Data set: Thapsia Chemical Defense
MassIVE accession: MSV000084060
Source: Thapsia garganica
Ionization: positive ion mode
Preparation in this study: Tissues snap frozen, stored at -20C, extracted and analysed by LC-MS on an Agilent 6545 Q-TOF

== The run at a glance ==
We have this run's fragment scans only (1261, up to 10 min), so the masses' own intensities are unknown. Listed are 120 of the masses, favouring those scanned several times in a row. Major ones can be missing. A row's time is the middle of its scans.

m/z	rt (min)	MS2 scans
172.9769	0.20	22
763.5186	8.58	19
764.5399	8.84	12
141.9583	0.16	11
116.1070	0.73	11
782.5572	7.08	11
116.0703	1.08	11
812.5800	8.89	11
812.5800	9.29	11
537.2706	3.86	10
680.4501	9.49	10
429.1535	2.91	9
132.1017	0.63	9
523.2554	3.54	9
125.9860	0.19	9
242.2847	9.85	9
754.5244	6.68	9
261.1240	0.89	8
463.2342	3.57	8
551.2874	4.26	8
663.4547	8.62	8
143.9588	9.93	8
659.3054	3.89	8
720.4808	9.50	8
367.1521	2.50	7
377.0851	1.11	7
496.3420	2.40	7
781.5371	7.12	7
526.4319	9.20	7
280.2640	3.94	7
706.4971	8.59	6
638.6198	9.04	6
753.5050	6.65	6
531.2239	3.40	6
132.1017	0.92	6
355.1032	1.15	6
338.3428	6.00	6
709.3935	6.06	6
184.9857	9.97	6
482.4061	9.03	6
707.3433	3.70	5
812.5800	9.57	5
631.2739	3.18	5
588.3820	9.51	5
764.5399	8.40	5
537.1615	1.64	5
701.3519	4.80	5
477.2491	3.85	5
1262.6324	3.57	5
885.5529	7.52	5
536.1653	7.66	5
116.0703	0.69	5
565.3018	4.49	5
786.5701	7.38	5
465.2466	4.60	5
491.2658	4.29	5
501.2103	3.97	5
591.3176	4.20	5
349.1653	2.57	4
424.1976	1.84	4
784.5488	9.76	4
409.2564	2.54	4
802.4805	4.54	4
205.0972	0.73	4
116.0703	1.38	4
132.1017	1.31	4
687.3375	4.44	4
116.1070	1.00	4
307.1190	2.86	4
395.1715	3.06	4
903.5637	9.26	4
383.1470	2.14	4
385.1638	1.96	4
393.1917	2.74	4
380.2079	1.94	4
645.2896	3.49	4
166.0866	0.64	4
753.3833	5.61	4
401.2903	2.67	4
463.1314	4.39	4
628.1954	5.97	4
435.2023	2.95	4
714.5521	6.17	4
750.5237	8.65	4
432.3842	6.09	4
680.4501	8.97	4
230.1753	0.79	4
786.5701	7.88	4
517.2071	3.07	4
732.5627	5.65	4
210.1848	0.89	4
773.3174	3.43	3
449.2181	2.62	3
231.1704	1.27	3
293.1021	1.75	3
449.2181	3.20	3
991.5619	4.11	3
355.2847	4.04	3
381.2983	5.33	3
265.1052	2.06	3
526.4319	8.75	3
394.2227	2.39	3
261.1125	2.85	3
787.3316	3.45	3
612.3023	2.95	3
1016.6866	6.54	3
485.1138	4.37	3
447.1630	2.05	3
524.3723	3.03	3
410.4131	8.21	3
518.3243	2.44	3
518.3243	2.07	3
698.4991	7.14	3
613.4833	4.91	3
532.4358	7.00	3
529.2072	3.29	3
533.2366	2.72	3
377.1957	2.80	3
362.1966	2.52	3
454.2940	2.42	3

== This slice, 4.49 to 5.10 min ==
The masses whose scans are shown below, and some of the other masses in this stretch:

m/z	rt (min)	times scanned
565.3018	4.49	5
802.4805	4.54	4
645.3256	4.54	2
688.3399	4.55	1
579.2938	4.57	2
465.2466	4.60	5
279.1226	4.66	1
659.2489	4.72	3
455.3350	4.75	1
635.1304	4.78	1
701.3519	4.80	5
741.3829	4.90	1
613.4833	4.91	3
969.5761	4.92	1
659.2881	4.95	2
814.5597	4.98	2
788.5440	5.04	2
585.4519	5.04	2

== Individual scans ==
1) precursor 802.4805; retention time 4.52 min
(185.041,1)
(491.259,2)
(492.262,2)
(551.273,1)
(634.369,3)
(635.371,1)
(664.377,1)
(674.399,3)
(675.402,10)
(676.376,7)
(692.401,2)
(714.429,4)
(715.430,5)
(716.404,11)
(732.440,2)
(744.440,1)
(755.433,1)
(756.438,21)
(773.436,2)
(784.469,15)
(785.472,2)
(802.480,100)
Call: Neutral losses: H2O to 784.469, C2H6O to 756.438.

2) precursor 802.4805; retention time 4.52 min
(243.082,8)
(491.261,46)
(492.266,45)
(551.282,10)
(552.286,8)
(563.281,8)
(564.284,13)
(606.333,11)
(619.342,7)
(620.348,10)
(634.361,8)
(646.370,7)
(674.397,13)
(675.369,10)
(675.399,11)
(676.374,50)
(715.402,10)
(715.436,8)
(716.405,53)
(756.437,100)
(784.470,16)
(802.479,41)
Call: Neutral losses: H2O to 784.470, C2H6O to 756.437.

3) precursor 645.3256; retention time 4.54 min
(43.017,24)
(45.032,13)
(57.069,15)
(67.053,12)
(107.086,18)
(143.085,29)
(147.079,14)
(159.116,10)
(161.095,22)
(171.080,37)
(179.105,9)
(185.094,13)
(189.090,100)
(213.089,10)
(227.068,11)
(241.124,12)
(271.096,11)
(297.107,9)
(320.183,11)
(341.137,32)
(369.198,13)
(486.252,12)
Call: Ion formula probably C33H50NaO11+. A better scan would help confirm this.
Peaks:
  m/z 43.017 C2H3O+
  m/z 57.069 C4H9+
  m/z 67.053 C5H7+
  m/z 107.086 C8H11+
  m/z 143.085 C11H11+
  m/z 147.079 C10H11O+
  m/z 159.116 C12H15+
  m/z 161.095 C11H13O+
  m/z 171.080 C12H11O+
  m/z 179.105 C11H15O2+
  m/z 185.094 C11H14NaO+
  m/z 189.090 C12H13O2+
  m/z 213.089 C12H14NaO2+
  m/z 227.068 C12H12NaO3+
  m/z 271.096 C16H15O4+
  m/z 297.107 C16H18NaO4+

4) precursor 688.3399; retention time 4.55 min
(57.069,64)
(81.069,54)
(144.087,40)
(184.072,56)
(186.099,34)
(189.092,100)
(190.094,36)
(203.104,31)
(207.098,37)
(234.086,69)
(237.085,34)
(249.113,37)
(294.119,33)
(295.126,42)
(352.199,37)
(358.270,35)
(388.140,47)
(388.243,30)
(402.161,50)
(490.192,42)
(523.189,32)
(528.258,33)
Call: By mass alone: 81.069 C6H9+, 57.069 C4H9+.

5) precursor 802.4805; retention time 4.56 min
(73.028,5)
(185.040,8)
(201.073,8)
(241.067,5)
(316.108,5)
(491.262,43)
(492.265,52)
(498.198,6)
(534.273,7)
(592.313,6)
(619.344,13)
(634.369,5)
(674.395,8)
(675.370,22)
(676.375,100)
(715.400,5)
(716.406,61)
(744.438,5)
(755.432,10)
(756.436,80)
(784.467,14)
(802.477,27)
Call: Neutral losses: H2O to 784.467, C2H6O to 756.436. By mass alone: 73.028 C3H5O2+.

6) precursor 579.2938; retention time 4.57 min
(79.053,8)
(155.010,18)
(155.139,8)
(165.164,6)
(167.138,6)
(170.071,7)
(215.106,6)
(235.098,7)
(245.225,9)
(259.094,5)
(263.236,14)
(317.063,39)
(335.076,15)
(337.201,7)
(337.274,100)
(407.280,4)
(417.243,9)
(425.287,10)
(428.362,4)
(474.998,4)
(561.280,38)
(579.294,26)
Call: Likely the lipid LPI 18:2 (C27H49O12P, [M+H-H2O]+).
Peaks:
  m/z 79.053 C6H7+
  m/z 155.010 C3H8O5P+
  m/z 165.164 C12H21+
  m/z 215.106 C14H15O2+
  m/z 235.098 C13H15O4+
  m/z 245.225 C18H29+
  m/z 259.094 C8H20O7P+
  m/z 263.236 C18H31O+
  m/z 337.201 C19H29O5+
  m/z 337.274 C21H37O3+
  m/z 425.287 C24H41O6+ (loss of C3H7O5P)
  m/z 561.280 C27H46O10P+ (loss of H2O)
  m/z 579.294 C27H48O11P+ (precursor)

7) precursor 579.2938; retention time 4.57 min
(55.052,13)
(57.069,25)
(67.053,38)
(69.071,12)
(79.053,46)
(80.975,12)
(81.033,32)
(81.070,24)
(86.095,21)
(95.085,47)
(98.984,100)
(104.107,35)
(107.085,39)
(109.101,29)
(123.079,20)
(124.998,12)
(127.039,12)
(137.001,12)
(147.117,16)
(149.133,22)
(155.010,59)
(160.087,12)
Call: By mass alone: 149.133 C11H17+, 147.117 C11H15+, 127.039 C6H7O3+, 109.101 C8H13+, 107.085 C8H11+, 104.107 C5H14NO+, 95.085 C7H11+, 81.070 C6H9+, 57.069 C4H9+. Possible markers: 104.107 (choline).

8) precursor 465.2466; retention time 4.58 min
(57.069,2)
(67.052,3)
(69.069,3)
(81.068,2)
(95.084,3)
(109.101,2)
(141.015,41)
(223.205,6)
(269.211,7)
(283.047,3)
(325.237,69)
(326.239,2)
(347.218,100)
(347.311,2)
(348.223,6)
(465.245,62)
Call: Likely formula C23H38O8 ([M+Na]+, ion C23H38NaO8+).
Structure candidates for C23H38O8 [M+Na]+, most likely first:
  O=C(O)CCC(=O)OCC1COC(=O)CCCCCCCCCCCCCCC(=O)O1 (in silico): 0.16
  none of these: 0.84
Peaks:
  m/z 141.015 C4H6NaO4+
  m/z 223.205 C15H27O+
  m/z 269.211 C16H29O3+ (loss of C7H9NaO5)
  m/z 325.237 C19H33O4+ (loss of C4H5NaO4)
  m/z 465.245 C23H38NaO8+ (precursor)

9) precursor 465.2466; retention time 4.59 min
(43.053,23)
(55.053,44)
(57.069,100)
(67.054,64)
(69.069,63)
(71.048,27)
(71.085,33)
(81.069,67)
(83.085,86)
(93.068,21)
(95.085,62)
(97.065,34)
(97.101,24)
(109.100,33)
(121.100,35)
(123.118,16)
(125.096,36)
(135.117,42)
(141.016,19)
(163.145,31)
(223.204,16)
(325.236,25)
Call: Likely formula C23H38O8 ([M+Na]+, ion C23H38NaO8+). A better scan would help confirm this.
Structure candidates for C23H38O8 [M+Na]+, most likely first:
  O=C(O)CCC(=O)OCC1COC(=O)CCCCCCCCCCCCCCC(=O)O1 (in silico): 0.15
  none of these: 0.85
Peaks:
  m/z 55.053 C4H7+
  m/z 57.069 C4H9+
  m/z 67.054 C5H7+
  m/z 69.069 C5H9+
  m/z 71.048 C4H7O+
  m/z 71.085 C5H11+
  m/z 81.069 C6H9+
  m/z 83.085 C6H11+
  m/z 95.085 C7H11+
  m/z 97.065 C6H9O+
  m/z 97.101 C7H13+
  m/z 109.100 C8H13+
  m/z 121.100 C9H13+
  m/z 123.118 C9H15+
  m/z 125.096 C8H13O+
  m/z 135.117 C10H15+
  m/z 141.016 C4H6NaO4+

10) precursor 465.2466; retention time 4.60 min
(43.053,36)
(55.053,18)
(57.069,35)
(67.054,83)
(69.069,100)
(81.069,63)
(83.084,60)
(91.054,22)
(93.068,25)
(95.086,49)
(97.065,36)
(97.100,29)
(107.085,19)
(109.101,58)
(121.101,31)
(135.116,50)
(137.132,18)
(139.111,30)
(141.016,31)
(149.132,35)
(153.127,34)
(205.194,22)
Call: Likely formula C23H38O8 ([M+Na]+, ion C23H38NaO8+). A better scan would help confirm this.
Structure candidates for C23H38O8 [M+Na]+, most likely first:
  O=C(O)CCC(=O)OCC1COC(=O)CCCCCCCCCCCCCCC(=O)O1 (in silico): 0.15
  none of these: 0.85
Peaks:
  m/z 43.053 C3H7+
  m/z 55.053 C4H7+
  m/z 57.069 C4H9+
  m/z 67.054 C5H7+
  m/z 69.069 C5H9+
  m/z 81.069 C6H9+
  m/z 83.084 C6H11+
  m/z 91.054 C7H7+
  m/z 95.086 C7H11+
  m/z 97.065 C6H9O+
  m/z 97.100 C7H13+
  m/z 107.085 C8H11+
  m/z 109.101 C8H13+
  m/z 121.101 C9H13+
  m/z 135.116 C10H15+
  m/z 137.132 C10H17+
  m/z 139.111 C9H15O+
  m/z 141.016 C4H6NaO4+
  m/z 149.132 C11H17+
  m/z 153.127 C10H17O+
  m/z 205.194 C15H25+

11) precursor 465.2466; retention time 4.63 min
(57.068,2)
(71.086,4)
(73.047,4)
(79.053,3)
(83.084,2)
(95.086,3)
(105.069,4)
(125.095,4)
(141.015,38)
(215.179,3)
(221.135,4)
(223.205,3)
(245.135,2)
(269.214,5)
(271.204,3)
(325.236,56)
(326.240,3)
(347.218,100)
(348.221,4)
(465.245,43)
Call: Likely formula C23H38O8 ([M+Na]+, ion C23H38NaO8+).
Structure candidates for C23H38O8 [M+Na]+, most likely first:
  O=C(O)CCC(=O)OCC1COC(=O)CCCCCCCCCCCCCCC(=O)O1 (in silico): 0.16
  none of these: 0.84
Peaks:
  m/z 141.015 C4H6NaO4+
  m/z 347.218 C19H32NaO4+ (loss of C4H6O4)
  m/z 465.245 C23H38NaO8+ (precursor)

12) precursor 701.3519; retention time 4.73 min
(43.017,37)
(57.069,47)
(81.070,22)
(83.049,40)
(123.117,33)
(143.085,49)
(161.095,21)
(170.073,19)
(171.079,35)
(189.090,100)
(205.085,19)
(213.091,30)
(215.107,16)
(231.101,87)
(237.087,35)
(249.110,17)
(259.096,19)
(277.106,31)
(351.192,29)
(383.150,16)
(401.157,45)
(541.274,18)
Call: Ion formula probably C36H54NaO12+.
Peaks:
  m/z 43.017 C2H3O+
  m/z 57.069 C4H9+
  m/z 81.070 C6H9+
  m/z 83.049 C5H7O+
  m/z 123.117 C9H15+
  m/z 143.085 C11H11+
  m/z 161.095 C11H13O+
  m/z 170.073 C12H10O+•
  m/z 171.079 C10H12NaO+
  m/z 205.085 C12H13O3+
  m/z 213.091 C14H13O2+
  m/z 215.107 C14H15O2+
  m/z 231.101 C14H15O3+
  m/z 237.087 C14H14NaO2+
  m/z 277.106 C15H17O5+
  m/z 541.274 C29H42NaO8+ (loss of C7H12O4)

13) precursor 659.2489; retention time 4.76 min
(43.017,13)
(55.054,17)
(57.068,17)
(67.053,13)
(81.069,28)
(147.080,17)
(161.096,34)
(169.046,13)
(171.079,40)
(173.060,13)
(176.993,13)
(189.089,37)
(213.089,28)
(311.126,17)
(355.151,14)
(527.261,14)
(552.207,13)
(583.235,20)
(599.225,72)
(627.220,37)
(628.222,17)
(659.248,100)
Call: Ion formula probably C36H36N4NaO7+. This ion alone may not settle the call.
Peaks:
  m/z 43.017 C2H3O+
  m/z 55.054 C4H7+
  m/z 81.069 C6H9+
  m/z 147.080 C10H11O+
  m/z 161.096 C11H13O+
  m/z 171.079 C12H11O+
  m/z 173.060 C11H9O2+
  m/z 552.207 C30H31N3NaO6+ (loss of C6H5NO)
  m/z 583.235 C36H31N4O4+
  m/z 599.225 C34H32N4NaO5+ (loss of C2H4O2)
  m/z 627.220 C35H32N4NaO6+ (loss of CH4O)
  m/z 659.248 C36H36N4NaO7+ (precursor)

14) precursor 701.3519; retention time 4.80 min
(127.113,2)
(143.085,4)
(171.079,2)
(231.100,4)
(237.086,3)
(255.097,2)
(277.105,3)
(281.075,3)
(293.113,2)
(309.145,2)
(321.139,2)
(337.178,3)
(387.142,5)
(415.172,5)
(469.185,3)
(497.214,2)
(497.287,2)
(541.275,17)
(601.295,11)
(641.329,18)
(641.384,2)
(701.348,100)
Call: Likely formula C36H54O12 ([M+Na]+, ion C36H54NaO12+).
Structure candidates for C36H54O12 [M+Na]+, most likely first:
  CC=C(C)C(=O)OC1C(C)=C2C(C1OC(=O)CCCCCCC)C(C)(OC(=O)CCC)CC(OC(=O)CCC)C1(O)C2OC(=O)C1(C)O: 0.16
  CC=C(C)C(=O)OC1C(C)=C2C(C1OC(=O)CCCCC(C)CC)C(C)(OC(C)=O)CC(OC(=O)C(C)CC)C1(O)C2OC(=O)C1(C)O: 0.05
  CC=C(C)C(=O)OC1C(C)=C2C(C1OC(=O)CCCCCCCCC)C(C)(OC(C)=O)CC(OC(=O)CCC)C1(O)C2OC(=O)C1(C)O (in silico): 0.05
  CC=C(C)C(=O)OC1C(C)=C2C(C1OC(=O)CCCCCCC)C(C)(OC(C)=O)CC(OC(=O)CCC)C1(O)C2OC(=O)C1(C)OCC (in silico): 0.03
  none of these: 0.71
Peaks:
  m/z 143.085 C11H11+
  m/z 171.079 C10H12NaO+
  m/z 255.097 C14H16NaO3+
  m/z 293.113 C17H18NaO3+
  m/z 309.145 C18H22NaO3+
  m/z 469.185 C24H30NaO8+
  m/z 497.214 C26H34NaO8+
  m/z 641.329 C34H50NaO10+ (loss of C2H4O2)
  m/z 701.348 C36H54NaO12+ (precursor)

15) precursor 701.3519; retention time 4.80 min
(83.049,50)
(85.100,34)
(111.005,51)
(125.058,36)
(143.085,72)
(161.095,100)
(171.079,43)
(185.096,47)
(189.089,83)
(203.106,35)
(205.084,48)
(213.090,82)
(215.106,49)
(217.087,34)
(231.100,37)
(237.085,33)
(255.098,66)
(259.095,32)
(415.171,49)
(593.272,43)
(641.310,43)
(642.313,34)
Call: Ion formula probably C36H54NaO12+.
Structure candidates for C36H54O12 [M+Na]+, most likely first:
  CC=C(C)C(=O)OC1C(C)=C2C(C1OC(=O)CCCCCCC)C(C)(OC(C)=O)CC(O)C1(OC(=O)CCCCC)C2OC(=O)C1(C)O: 0.05
  CC=C(C)C(=O)OC1C(C)=C2C(C1OC(=O)CCCCCCC)C(C)(OC(=O)CCC)CC(OC(=O)CCC)C1(O)C2OC(=O)C1(C)O: 0.04
  CC=C(C)C(=O)OC1C(C)=C2C(C1OC(=O)CCCCC(C)CC)C(C)(OC(C)=O)CC(OC(=O)C(C)CC)C1(O)C2OC(=O)C1(C)O: 0.03
  none of these: 0.88
Peaks:
  m/z 83.049 C5H7O+
  m/z 85.100 C6H13+
  m/z 111.005 C3H4NaO3+
  m/z 125.058 C7H9O2+
  m/z 143.085 C11H11+
  m/z 161.095 C11H13O+
  m/z 171.079 C12H11O+
  m/z 185.096 C13H13O+
  m/z 203.106 C13H15O2+
  m/z 213.090 C14H13O2+
  m/z 215.106 C14H15O2+
  m/z 217.087 C13H13O3+
  m/z 255.098 C14H16NaO3+
  m/z 415.171 C21H28NaO7+

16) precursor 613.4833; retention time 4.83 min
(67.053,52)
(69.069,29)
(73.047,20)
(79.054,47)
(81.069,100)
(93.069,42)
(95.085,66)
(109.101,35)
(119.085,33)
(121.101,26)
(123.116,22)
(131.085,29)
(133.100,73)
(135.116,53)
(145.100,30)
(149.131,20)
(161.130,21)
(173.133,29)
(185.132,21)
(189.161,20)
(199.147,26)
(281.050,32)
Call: Likely formula C39H64O5 ([M+H]+, ion C39H65O5+).
Peaks:
  m/z 67.053 C5H7+
  m/z 69.069 C5H9+
  m/z 79.054 C6H7+
  m/z 81.069 C6H9+
  m/z 93.069 C7H9+
  m/z 95.085 C7H11+
  m/z 109.101 C8H13+
  m/z 119.085 C9H11+
  m/z 121.101 C9H13+
  m/z 123.116 C9H15+
  m/z 131.085 C10H11+
  m/z 133.100 C10H13+
  m/z 135.116 C10H15+
  m/z 145.100 C11H13+
  m/z 173.133 C13H17+
  m/z 185.132 C14H17+
  m/z 199.147 C15H19+

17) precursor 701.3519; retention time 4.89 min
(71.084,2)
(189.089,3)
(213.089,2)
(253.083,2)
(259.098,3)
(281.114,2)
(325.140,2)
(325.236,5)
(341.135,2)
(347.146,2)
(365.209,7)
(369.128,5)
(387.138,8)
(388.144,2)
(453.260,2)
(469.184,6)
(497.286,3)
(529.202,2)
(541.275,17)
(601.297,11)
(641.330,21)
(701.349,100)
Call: Likely formula C36H54O12 ([M+Na]+, ion C36H54NaO12+).
Structure candidates for C36H54O12 [M+Na]+, most likely first:
  CC=C(C)C(=O)OC1C(C)=C2C(C1OC(=O)CCCCCCCCC)C(C)(OC(C)=O)CC(OC(=O)CCC)C1(O)C2OC(=O)C1(C)O (in silico): 0.11
  CC=C(C)C(=O)OC1C(C)=C2C(C1OC(=O)CCCCCCC)C(C)(OC(=O)CCC)CC(OC(=O)CCC)C1(O)C2OC(=O)C1(C)O: 0.09
  CC=C(C)C(=O)OC1C(C)=C2C(C1OC(=O)CCCCC(C)CC)C(C)(OC(C)=O)CC(OC(=O)C(C)CC)C1(O)C2OC(=O)C1(C)O: 0.06
  none of these: 0.74
Peaks:
  m/z 71.084 C5H11+
  m/z 189.089 C10H14NaO2+
  m/z 253.083 C14H14NaO3+
  m/z 281.114 C16H18NaO3+
  m/z 325.140 C18H22NaO4+
  m/z 387.138 C19H24NaO7+
  m/z 469.184 C24H30NaO8+
  m/z 529.202 C26H34NaO10+ (loss of C10H20O2)
  m/z 701.349 C36H54NaO12+ (precursor)

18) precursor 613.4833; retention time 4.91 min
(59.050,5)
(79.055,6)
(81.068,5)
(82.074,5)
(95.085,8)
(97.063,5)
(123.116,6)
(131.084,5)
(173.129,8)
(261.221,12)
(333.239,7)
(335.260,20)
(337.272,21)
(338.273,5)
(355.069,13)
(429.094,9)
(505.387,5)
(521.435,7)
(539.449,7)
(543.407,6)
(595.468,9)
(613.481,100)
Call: Likely formula C39H64O5 ([M+H]+, ion C39H65O5+).
Peaks:
  m/z 59.050 C3H7O+
  m/z 79.055 C6H7+
  m/z 95.085 C7H11+
  m/z 123.116 C9H15+
  m/z 131.084 C10H11+
  m/z 261.221 C18H29O+
  m/z 333.239 C21H33O3+
  m/z 335.260 C21H35O3+
  m/z 337.272 C21H37O3+
  m/z 505.387 C31H53O5+ (loss of C8H12)
  m/z 521.435 C36H57O2+ (loss of C3H8O3)
  m/z 543.407 C34H55O5+ (loss of C5H10)
  m/z 595.468 C39H63O4+ (loss of H2O)
  m/z 613.481 C39H65O5+ (precursor)

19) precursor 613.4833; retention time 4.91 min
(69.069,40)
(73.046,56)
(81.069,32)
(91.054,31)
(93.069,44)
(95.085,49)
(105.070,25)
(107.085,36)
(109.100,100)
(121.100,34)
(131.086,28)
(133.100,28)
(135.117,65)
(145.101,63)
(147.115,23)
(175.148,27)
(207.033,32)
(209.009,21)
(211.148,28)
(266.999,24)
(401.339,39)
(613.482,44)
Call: Likely formula C39H64O5 ([M+H]+, ion C39H65O5+).
Peaks:
  m/z 69.069 C5H9+
  m/z 81.069 C6H9+
  m/z 91.054 C7H7+
  m/z 93.069 C7H9+
  m/z 95.085 C7H11+
  m/z 105.070 C8H9+
  m/z 107.085 C8H11+
  m/z 109.100 C8H13+
  m/z 121.100 C9H13+
  m/z 131.086 C10H11+
  m/z 133.100 C10H13+
  m/z 135.117 C10H15+
  m/z 145.101 C11H13+
  m/z 175.148 C13H19+
  m/z 211.148 C16H19+
  m/z 401.339 C27H45O2+
  m/z 613.482 C39H65O5+ (precursor)

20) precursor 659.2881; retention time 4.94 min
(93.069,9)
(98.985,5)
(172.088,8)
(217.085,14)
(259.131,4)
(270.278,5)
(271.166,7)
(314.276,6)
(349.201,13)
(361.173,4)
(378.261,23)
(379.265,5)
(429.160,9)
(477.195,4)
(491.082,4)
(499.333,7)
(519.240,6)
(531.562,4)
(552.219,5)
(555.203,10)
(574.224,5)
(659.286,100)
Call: Ion formula probably C33H50NaO8P2+. This ion alone may not settle the call.
Peaks:
  m/z 93.069 C7H9+
  m/z 172.088 C12H12O+•
  m/z 217.085 C13H13O3+
  m/z 429.160 C20H31O6P2+
  m/z 659.286 C33H50NaO8P2+ (precursor)

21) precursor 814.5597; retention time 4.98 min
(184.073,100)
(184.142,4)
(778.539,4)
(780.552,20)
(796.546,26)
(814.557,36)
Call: Ion formula probably C44H81NO10P+. Likely class: Glycerophospholipids.
Peaks:
  m/z 184.073 C5H15NO4P+
  m/z 796.546 C44H79NO9P+ (loss of H2O)
  m/z 814.557 C44H81NO10P+ (precursor)

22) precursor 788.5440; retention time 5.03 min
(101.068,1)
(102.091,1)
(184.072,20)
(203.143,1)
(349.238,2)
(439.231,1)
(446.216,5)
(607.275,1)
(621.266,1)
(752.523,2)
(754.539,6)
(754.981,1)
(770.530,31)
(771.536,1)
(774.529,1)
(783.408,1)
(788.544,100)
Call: Likely the lipid PS 36:2 (C42H78NO10P, [M+H]+). A better scan would help confirm this.
Peaks:
  m/z 184.072 C5H15NO4P+
  m/z 349.238 C21H33O4+
  m/z 446.216 C17H37NO10P+
  m/z 752.523 C42H75NO8P+ (loss of 2 H2O)
  m/z 770.530 C42H77NO9P+ (loss of H2O)
  m/z 788.544 C42H79NO10P+ (precursor)

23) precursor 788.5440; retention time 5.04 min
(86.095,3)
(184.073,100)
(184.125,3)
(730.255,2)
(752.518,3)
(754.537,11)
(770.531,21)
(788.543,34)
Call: Likely formula C42H78NO10P ([M+H]+, ion C42H79NO10P+).
Peaks:
  m/z 184.073 C5H15NO4P+
  m/z 770.531 C42H77NO9P+ (loss of H2O)
  m/z 788.543 C42H79NO10P+ (precursor)

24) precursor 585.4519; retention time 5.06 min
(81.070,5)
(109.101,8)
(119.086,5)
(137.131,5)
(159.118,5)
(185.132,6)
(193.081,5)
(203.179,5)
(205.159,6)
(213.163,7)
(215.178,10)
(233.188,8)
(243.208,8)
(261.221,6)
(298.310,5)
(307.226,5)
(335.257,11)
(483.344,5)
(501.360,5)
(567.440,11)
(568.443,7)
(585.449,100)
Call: Ion formula probably C37H61O5+.
Peaks:
  m/z 81.070 C6H9+
  m/z 109.101 C8H13+
  m/z 119.086 C9H11+
  m/z 137.131 C10H17+
  m/z 185.132 C14H17+
  m/z 203.179 C15H23+
  m/z 205.159 C14H21O+
  m/z 213.163 C16H21+
  m/z 215.178 C16H23+
  m/z 233.188 C16H25O+
  m/z 261.221 C18H29O+
  m/z 307.226 C19H31O3+
  m/z 335.257 C21H35O3+
  m/z 483.344 C31H47O4+ (loss of C6H14O)
  m/z 567.440 C37H59O4+ (loss of H2O)
  m/z 585.449 C37H61O5+ (precursor)

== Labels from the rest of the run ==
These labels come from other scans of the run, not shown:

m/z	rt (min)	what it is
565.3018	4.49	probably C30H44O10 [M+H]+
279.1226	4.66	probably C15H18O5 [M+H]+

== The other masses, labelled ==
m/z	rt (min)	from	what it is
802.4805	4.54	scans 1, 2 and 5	not assigned
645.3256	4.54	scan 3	tentatively C33H50NaO11+
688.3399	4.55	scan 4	not assigned
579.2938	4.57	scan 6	likely LPI 18:2, C27H49O12P [M+H-H2O]+
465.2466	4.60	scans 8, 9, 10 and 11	probably C23H38O8 [M+Na]+
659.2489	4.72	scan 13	tentatively C36H36N4NaO7+
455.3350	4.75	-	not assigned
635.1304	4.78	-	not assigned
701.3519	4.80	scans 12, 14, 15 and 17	probably C36H54O12 [M+Na]+
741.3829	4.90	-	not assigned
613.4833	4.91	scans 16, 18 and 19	probably C39H64O5 [M+H]+
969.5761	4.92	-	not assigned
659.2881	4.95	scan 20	tentatively C33H50NaO8P2+
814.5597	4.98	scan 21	tentatively C44H81NO10P+
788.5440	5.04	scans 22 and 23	likely PS 36:2, C42H78NO10P [M+H]+
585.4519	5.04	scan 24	tentatively C37H61O5+